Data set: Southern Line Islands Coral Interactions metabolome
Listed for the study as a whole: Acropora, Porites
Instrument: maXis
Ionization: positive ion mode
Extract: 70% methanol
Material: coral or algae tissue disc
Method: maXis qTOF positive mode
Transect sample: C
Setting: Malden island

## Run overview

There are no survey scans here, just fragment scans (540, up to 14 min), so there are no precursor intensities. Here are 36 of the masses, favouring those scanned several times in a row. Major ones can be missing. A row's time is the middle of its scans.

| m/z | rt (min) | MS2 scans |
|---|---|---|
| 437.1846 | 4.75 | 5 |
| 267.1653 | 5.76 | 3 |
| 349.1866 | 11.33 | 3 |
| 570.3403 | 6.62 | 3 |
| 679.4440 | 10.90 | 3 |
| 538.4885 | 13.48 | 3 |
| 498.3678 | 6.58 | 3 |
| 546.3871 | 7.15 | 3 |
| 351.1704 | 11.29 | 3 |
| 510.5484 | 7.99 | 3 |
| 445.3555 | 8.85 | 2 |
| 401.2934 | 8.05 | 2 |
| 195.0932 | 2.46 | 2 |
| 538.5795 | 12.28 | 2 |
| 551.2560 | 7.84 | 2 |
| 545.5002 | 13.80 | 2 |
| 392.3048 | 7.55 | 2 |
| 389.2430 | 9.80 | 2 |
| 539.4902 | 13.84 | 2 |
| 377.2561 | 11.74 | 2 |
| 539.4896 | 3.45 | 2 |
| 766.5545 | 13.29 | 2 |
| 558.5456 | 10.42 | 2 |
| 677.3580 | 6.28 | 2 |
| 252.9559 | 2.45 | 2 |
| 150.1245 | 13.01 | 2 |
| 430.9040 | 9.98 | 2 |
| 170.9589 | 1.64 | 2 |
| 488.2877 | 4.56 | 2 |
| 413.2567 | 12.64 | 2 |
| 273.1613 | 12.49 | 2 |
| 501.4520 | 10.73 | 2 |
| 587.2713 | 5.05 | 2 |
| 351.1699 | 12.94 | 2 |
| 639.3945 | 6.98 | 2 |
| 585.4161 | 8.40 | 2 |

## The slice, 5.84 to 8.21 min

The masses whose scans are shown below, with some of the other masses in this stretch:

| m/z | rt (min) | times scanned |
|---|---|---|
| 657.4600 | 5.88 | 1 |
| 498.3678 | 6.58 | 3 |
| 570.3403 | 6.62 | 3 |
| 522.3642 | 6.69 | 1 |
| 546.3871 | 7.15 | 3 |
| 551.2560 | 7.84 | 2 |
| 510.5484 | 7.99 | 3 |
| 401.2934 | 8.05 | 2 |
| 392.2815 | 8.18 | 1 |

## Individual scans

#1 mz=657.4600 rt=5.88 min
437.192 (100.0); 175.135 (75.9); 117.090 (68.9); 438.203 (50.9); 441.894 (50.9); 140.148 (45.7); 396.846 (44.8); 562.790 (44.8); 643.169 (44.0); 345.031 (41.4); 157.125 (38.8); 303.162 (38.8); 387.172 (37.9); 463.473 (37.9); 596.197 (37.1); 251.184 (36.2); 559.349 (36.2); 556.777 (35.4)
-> Ion formula probably C34H66NaO10+. This spectrum alone may not be enough to confirm it. Some main peaks are unassigned, so the spectrum may be mixed.

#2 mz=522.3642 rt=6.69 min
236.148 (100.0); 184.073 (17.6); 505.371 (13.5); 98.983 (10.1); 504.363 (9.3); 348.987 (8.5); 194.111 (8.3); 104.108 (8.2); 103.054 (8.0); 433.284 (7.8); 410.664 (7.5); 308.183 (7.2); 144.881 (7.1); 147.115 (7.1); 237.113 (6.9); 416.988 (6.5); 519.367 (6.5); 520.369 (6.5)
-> Ion formula probably C26H53NO7P+. A better scan would help confirm this.

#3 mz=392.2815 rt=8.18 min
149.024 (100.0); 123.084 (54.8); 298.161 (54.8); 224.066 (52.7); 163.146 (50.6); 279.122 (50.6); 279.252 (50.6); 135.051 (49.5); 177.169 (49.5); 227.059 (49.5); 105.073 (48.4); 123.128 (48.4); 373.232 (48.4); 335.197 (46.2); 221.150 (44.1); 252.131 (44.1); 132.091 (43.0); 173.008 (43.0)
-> Ion formula probably C23H38NO4+. This spectrum alone may not be enough to confirm it. Some main peaks are unassigned, so the spectrum may be mixed.

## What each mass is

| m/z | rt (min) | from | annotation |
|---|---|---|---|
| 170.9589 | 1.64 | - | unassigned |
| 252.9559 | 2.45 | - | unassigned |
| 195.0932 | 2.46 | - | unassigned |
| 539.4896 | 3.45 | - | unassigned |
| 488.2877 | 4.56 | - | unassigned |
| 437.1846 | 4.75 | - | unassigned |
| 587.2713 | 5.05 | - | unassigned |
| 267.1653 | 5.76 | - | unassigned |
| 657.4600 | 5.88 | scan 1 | tentatively C34H66NaO10+ (the spectrum may be mixed) |
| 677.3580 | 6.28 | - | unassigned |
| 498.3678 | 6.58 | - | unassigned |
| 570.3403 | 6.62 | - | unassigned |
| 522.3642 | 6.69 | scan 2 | tentatively C26H53NO7P+ |
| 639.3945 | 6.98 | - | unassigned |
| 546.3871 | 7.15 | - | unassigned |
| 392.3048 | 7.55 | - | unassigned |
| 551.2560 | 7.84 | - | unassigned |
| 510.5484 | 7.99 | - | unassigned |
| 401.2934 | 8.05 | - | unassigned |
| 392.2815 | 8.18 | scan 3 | tentatively C23H38NO4+ (the spectrum may be mixed) |
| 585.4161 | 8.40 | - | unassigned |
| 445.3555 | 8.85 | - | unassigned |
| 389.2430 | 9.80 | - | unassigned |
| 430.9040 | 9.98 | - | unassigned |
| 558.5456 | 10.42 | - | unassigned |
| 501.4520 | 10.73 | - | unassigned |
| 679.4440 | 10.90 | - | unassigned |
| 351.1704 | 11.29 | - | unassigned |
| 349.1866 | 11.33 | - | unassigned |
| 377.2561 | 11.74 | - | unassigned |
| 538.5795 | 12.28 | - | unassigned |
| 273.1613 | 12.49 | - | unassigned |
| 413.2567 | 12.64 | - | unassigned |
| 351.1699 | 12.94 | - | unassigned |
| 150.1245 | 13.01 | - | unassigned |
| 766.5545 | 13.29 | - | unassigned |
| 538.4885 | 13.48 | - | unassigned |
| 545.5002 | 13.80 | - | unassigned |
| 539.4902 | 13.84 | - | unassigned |